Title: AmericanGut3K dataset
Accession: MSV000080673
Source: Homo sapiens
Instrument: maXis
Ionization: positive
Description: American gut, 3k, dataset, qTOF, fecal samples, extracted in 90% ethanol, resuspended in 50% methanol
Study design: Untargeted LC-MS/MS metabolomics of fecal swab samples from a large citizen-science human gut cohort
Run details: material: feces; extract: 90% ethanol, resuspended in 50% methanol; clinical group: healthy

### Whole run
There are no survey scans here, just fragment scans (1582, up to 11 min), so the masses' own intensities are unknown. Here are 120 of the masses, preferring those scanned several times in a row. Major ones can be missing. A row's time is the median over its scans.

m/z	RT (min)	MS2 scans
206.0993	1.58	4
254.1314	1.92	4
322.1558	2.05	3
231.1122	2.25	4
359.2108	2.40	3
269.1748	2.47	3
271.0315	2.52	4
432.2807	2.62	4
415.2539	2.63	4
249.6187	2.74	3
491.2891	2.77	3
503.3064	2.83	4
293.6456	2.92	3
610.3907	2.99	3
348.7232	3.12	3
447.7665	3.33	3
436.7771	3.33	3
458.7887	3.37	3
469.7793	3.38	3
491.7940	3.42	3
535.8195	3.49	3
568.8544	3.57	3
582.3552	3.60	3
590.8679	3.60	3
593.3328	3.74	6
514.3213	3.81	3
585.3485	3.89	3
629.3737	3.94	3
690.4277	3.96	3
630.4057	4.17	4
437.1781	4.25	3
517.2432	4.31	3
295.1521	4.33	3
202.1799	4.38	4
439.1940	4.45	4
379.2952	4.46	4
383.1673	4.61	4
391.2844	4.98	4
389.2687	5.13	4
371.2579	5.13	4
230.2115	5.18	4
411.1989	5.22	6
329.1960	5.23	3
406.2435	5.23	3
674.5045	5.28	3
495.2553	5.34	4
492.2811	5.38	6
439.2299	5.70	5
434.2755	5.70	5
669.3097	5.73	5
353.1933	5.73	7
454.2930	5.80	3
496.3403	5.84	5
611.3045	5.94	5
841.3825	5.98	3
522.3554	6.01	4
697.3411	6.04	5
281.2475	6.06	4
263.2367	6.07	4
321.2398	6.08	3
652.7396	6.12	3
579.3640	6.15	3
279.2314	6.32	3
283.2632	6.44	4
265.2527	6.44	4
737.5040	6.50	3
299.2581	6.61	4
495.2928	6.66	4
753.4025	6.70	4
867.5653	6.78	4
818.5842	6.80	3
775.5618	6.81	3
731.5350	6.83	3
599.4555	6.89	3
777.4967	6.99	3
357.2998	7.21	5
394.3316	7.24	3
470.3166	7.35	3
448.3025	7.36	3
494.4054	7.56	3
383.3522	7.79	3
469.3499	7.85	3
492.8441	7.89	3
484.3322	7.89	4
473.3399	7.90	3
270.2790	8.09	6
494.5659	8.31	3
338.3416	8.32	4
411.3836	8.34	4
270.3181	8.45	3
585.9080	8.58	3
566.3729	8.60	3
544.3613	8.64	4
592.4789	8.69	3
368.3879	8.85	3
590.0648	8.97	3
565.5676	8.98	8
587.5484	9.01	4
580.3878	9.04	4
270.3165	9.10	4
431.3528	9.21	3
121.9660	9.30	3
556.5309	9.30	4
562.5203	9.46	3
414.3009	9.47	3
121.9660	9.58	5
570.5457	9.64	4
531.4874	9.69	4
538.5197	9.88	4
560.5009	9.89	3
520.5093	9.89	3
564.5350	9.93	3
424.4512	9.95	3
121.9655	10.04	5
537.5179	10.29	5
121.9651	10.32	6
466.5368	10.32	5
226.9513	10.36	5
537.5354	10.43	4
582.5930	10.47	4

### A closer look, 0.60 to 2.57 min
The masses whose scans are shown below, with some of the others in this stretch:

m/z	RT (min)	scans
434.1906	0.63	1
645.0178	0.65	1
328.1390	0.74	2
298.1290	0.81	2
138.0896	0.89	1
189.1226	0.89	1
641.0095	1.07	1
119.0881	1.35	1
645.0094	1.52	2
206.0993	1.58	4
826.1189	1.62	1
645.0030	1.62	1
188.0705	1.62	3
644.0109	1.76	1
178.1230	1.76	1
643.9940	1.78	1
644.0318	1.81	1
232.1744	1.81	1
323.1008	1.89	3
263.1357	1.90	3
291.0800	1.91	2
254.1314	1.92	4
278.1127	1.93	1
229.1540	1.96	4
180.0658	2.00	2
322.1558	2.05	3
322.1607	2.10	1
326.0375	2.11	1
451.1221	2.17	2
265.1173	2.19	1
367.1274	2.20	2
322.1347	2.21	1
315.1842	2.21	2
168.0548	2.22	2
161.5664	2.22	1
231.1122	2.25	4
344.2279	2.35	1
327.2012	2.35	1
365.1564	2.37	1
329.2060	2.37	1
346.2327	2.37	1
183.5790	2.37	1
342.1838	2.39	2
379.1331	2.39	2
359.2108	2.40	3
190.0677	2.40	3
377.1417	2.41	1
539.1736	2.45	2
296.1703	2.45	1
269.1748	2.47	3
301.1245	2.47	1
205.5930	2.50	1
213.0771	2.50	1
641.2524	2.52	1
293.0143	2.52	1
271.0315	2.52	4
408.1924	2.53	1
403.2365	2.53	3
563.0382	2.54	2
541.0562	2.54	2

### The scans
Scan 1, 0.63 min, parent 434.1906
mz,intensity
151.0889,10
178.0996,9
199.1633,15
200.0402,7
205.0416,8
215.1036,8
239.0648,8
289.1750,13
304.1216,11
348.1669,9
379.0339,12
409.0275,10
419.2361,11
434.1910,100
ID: Best ion formula, uncertain: C25H28N3O2S+. A better scan would help confirm this.

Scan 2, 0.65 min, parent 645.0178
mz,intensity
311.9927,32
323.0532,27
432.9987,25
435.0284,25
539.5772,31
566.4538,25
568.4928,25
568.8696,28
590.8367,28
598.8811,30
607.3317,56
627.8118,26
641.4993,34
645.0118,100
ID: Reads as inorganic or metal-containing ion. Estimated probability 0.65.

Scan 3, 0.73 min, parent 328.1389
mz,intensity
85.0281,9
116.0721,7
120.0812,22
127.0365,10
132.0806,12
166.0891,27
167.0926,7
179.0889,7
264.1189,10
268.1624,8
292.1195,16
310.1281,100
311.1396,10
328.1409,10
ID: Ion C15H22NO7+, likely [M+H]+ of C15H21NO7; structure open. Estimated probability 0.82.
Fragment ions: 85.0281 C4H5O2+; 120.0812 C8H10N+; 132.0806 C9H10N+; 310.1281 C15H20NO6+ loss of H2O; 328.1409 precursor

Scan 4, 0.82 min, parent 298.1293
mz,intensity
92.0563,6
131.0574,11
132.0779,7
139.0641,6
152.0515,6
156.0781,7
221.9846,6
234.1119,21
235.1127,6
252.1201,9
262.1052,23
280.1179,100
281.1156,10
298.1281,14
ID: Ion C14H20NO6+, likely [M+H]+ of C14H19NO6; structure open. A better scan would help confirm this. Estimated probability 0.90.
Candidates for C14H19NO6 [M+H]+, with the chance of each: O=C(O)C(Cc1ccccc1)NCC(=O)C(O)C(O)CO: 13%; something else: 87%
Fragment ions: 234.1119 C13H16NO3+ loss of CH2O2 + H2O; 280.1179 C14H18NO5+ loss of H2O; 298.1281 precursor

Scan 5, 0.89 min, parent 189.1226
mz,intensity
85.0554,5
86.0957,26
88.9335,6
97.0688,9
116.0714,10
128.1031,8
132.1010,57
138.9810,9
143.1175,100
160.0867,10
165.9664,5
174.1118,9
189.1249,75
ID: Mass differences fit CH2O2 to 143.1175. Low-mass fragments fit 143.1175 C7H15N2O+.

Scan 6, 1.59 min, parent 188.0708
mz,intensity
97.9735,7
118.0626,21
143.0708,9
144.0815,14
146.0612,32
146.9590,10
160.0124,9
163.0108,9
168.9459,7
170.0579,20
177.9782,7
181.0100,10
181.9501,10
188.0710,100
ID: Composition C11H10NO2+; not identified further.

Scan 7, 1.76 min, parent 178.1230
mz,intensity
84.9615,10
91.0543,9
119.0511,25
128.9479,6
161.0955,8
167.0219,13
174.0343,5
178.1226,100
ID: Composition C11H16NO+; not identified further. A better scan would help confirm this.

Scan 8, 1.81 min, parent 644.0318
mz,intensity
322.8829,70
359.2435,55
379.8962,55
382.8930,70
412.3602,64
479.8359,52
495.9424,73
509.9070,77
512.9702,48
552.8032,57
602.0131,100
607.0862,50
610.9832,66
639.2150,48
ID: Reads as inorganic or metal-containing ion. Estimated probability 0.65.

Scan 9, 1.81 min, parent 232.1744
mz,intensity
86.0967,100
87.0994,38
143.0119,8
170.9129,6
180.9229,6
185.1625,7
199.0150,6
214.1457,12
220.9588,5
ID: Ion C11H23N2O3+, likely [M+H]+ of C11H22N2O3; structure open. Estimated probability 0.88. Class: Carboxylic acids and derivatives. What was isolated is the M+1 isotope of that ion.

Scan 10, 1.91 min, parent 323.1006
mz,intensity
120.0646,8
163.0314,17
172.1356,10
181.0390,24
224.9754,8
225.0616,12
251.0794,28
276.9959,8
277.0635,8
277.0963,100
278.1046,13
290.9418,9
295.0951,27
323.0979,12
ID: Best ion formula, uncertain: C11H20N2O7P+. A better scan would help confirm this.

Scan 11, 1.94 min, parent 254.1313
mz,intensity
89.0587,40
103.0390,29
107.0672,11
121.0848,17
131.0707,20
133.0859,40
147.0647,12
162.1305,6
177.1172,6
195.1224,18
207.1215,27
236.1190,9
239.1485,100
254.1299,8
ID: Unassigned.

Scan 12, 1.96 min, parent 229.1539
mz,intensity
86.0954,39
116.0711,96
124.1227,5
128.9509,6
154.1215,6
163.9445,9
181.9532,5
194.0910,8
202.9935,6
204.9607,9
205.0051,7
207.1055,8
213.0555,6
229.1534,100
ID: Ion C11H21N2O3+, likely [M+H]+ of C11H20N2O3; structure open. A better scan would help confirm this. Estimated probability 0.88.
Candidates for C11H20N2O3 [M+H]+, with the chance of each: H-Ile-Pro-OH, CCC(C)C(N)C(=O)N1CCCC1C(=O)O: 8%; Leucylproline, CC(C)CC(N)C(=O)N1CCCC1C(=O)O: 7%; something else: 85%
Fragment ions: 116.0711 C5H10NO2+; 229.1534 precursor

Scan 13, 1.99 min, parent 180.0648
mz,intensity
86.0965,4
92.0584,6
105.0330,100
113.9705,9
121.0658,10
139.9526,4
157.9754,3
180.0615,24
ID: Composition C9H10NO3+; not identified further. A better scan would help confirm this. Estimated probability 0.93.
Fragment ions: 105.0330 C7H5O+ loss of C2H5NO2

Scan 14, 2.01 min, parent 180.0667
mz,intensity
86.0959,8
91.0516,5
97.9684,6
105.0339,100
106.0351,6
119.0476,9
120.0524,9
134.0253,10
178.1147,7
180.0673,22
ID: Mass differences fit C2H6O to 134.0253, C2H5NO2 to 105.0339. Low-mass fragments fit 86.0959 C5H12N+.

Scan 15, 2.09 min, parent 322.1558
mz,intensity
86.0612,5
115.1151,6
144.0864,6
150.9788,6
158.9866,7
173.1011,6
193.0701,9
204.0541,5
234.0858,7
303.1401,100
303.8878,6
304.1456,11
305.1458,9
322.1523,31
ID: Best ion formula, uncertain: C19H20N3O2+. A better scan would help confirm this.

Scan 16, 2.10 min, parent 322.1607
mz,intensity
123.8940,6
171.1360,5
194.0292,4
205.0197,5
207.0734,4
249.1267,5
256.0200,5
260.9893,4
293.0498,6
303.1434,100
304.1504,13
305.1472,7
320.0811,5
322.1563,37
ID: Best ion formula, uncertain: C12H24N3O7+. This ion alone may not settle the call. Estimated probability 0.77.
Fragment ions: 303.1434 C12H21N3O6+•; 304.1504 C12H22N3O6+ loss of H2O

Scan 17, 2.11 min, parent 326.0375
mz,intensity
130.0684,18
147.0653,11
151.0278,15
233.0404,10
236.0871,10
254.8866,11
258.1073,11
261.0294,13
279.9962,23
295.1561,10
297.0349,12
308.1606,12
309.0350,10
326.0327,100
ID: Mass differences fit C2H6O to 279.9962. Low-mass fragments fit 147.0653 C6H11O4+.

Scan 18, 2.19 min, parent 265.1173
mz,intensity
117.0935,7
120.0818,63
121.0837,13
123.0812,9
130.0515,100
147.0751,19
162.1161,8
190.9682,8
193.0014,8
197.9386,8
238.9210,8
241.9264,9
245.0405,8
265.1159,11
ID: Best ion formula, uncertain: C13H17N2O4+. A better scan would help confirm this.

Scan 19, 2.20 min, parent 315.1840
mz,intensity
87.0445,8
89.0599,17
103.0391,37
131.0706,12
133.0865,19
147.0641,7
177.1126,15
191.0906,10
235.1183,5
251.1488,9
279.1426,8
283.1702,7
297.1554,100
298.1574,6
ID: Likely magnesium adduct ion: MgC15H31O3S+. Estimated probability 0.50.

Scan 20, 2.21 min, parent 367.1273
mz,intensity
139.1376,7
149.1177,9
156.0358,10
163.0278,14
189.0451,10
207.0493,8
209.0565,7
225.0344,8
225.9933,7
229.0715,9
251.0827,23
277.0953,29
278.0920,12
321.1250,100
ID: Best ion formula, uncertain: C20H19N2O5+. A better scan would help confirm this.

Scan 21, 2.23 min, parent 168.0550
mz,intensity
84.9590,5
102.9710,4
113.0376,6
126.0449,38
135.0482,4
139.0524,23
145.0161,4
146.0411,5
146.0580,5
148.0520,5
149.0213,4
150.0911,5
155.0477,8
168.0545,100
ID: Mass differences fit C2H2O to 126.0449.

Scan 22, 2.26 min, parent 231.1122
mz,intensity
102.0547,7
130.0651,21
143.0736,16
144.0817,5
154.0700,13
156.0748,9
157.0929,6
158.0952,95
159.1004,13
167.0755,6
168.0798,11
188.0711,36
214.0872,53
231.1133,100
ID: Best ion formula, uncertain: C13H15N2O2+. A better scan would help confirm this. Estimated probability 0.90.
Fragment ions: 102.0547 C4H8NO2+; 130.0651 C9H8N+; 143.0736 C10H9N+•; 144.0817 C10H10N+ loss of C3H5NO2; 168.0798 C12H10N+ loss of CH5NO2; 188.0711 C11H10NO2+ loss of C2H5N; 214.0872 C13H12NO2+ loss of NH3; 231.1133 precursor

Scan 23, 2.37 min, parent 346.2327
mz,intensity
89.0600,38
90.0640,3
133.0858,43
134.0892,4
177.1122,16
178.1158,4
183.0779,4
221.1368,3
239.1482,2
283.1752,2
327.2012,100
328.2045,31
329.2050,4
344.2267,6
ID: Low-mass fragments fit 133.0858 C6H13O3+, 89.0600 C4H9O2+. Possible markers: 133.0858 (polyethylene glycol unit), 89.0600 (polyethylene glycol unit).

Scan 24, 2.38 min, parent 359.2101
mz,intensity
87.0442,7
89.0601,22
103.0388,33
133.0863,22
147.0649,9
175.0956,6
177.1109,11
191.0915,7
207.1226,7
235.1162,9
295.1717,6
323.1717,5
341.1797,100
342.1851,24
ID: Likely magnesium adduct ion: MgC17H35O4S+. Estimated probability 0.81.

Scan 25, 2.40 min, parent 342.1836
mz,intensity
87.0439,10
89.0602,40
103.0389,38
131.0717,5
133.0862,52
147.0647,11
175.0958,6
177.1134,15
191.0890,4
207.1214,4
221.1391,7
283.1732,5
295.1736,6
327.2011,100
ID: Likely magnesium adduct ion: MgC18H28N3S+. Estimated probability 0.64.

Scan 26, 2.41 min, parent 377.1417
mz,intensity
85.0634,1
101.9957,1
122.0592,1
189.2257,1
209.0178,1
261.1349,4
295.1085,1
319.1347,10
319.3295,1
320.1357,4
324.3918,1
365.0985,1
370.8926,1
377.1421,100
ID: Best ion formula, uncertain: C14H26NaO10+.

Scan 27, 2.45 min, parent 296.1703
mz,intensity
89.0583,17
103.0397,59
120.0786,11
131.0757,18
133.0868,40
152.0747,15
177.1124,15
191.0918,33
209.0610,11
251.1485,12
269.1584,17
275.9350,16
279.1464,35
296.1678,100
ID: Mass differences fit HCN to 269.1584, CH3NO to 251.1485.

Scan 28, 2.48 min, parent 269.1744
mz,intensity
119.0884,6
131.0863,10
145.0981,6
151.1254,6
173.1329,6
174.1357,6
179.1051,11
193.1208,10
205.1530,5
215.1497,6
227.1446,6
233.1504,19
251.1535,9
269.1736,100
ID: No annotation.

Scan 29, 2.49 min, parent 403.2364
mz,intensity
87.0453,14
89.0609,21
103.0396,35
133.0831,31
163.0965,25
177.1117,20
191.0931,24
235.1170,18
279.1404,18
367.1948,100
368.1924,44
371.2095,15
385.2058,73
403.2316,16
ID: Reads as metal adduct ion. Estimated probability 0.55.

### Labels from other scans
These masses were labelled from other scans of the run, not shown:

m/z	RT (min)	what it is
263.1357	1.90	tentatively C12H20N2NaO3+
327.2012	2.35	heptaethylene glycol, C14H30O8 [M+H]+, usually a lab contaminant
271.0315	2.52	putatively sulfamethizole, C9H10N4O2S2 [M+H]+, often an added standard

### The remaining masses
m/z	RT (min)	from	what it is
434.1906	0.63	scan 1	tentatively C25H28N3O2S+
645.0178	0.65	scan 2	probably an inorganic or metal-containing ion
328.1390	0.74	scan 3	probably C15H21NO7 [M+H]+
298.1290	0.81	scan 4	probably C14H19NO6 [M+H]+
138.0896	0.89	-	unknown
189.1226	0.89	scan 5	unknown
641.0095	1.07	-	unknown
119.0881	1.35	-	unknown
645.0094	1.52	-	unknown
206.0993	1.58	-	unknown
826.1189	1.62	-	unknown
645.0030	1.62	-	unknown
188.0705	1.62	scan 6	probably C11H10NO2+
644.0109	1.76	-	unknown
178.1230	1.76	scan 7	probably C11H16NO+
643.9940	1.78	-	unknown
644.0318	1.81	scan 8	probably an inorganic or metal-containing ion
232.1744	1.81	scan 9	perhaps an isotope peak of C11H23N2O3+
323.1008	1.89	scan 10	tentatively C11H20N2O7P+
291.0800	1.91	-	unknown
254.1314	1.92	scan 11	unknown
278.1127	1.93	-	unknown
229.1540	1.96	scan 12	probably C11H20N2O3 [M+H]+
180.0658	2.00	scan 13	probably C9H10NO3+
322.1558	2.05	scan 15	tentatively C19H20N3O2+
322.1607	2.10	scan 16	tentatively C12H24N3O7+
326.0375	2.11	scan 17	unknown
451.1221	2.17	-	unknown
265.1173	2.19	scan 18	tentatively C13H17N2O4+
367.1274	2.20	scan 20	tentatively C20H19N2O5+
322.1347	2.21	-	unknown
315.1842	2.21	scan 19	probably a magnesium adduct ion, in a PEG-type series, so probably a contaminant
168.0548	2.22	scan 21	unknown
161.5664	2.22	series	probably an ethoxylated polymer, one of a series with steps of C2H4O
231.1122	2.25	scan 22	tentatively C13H15N2O2+
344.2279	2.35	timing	probably [M+NH4]+ of the molecule that gives 327.2012 (heptaethylene glycol), usually a lab contaminant
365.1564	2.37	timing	probably [M+K]+ of the molecule that gives 327.2012 (heptaethylene glycol), usually a lab contaminant
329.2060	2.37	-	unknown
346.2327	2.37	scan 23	unknown
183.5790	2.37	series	probably an ethoxylated polymer, one of a series with steps of C2H4O
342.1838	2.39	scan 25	probably a magnesium adduct ion
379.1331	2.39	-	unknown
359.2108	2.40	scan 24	probably a magnesium adduct ion, in a PEG-type series, so probably a contaminant
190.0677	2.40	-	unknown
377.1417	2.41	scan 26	tentatively C14H26NaO10+
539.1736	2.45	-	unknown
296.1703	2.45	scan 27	unknown
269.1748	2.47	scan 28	unknown
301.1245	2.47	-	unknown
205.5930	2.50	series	probably an ethoxylated polymer, one of a series with steps of C2H4O
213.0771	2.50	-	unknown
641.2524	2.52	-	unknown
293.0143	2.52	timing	probably [M+Na]+ of the molecule that gives 271.0315 (putatively sulfamethizole), often an added standard
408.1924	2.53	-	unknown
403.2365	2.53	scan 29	probably a metal adduct ion, in a PEG-type series, so probably a contaminant
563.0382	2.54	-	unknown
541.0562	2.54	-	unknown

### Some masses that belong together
- At 2.35 min, 3 masses probably come from one molecule, heptaethylene glycol (C14H30O8), usually a lab contaminant: 327.2012 [M+H]+, 344.2279 [M+NH4]+ and 365.1564 [M+K]+.
- At 2.52 min, 2 masses probably come from one molecule, putatively sulfamethizole (C9H10N4O2S2), often an added standard: 271.0315 [M+H]+ and 293.0143 [M+Na]+.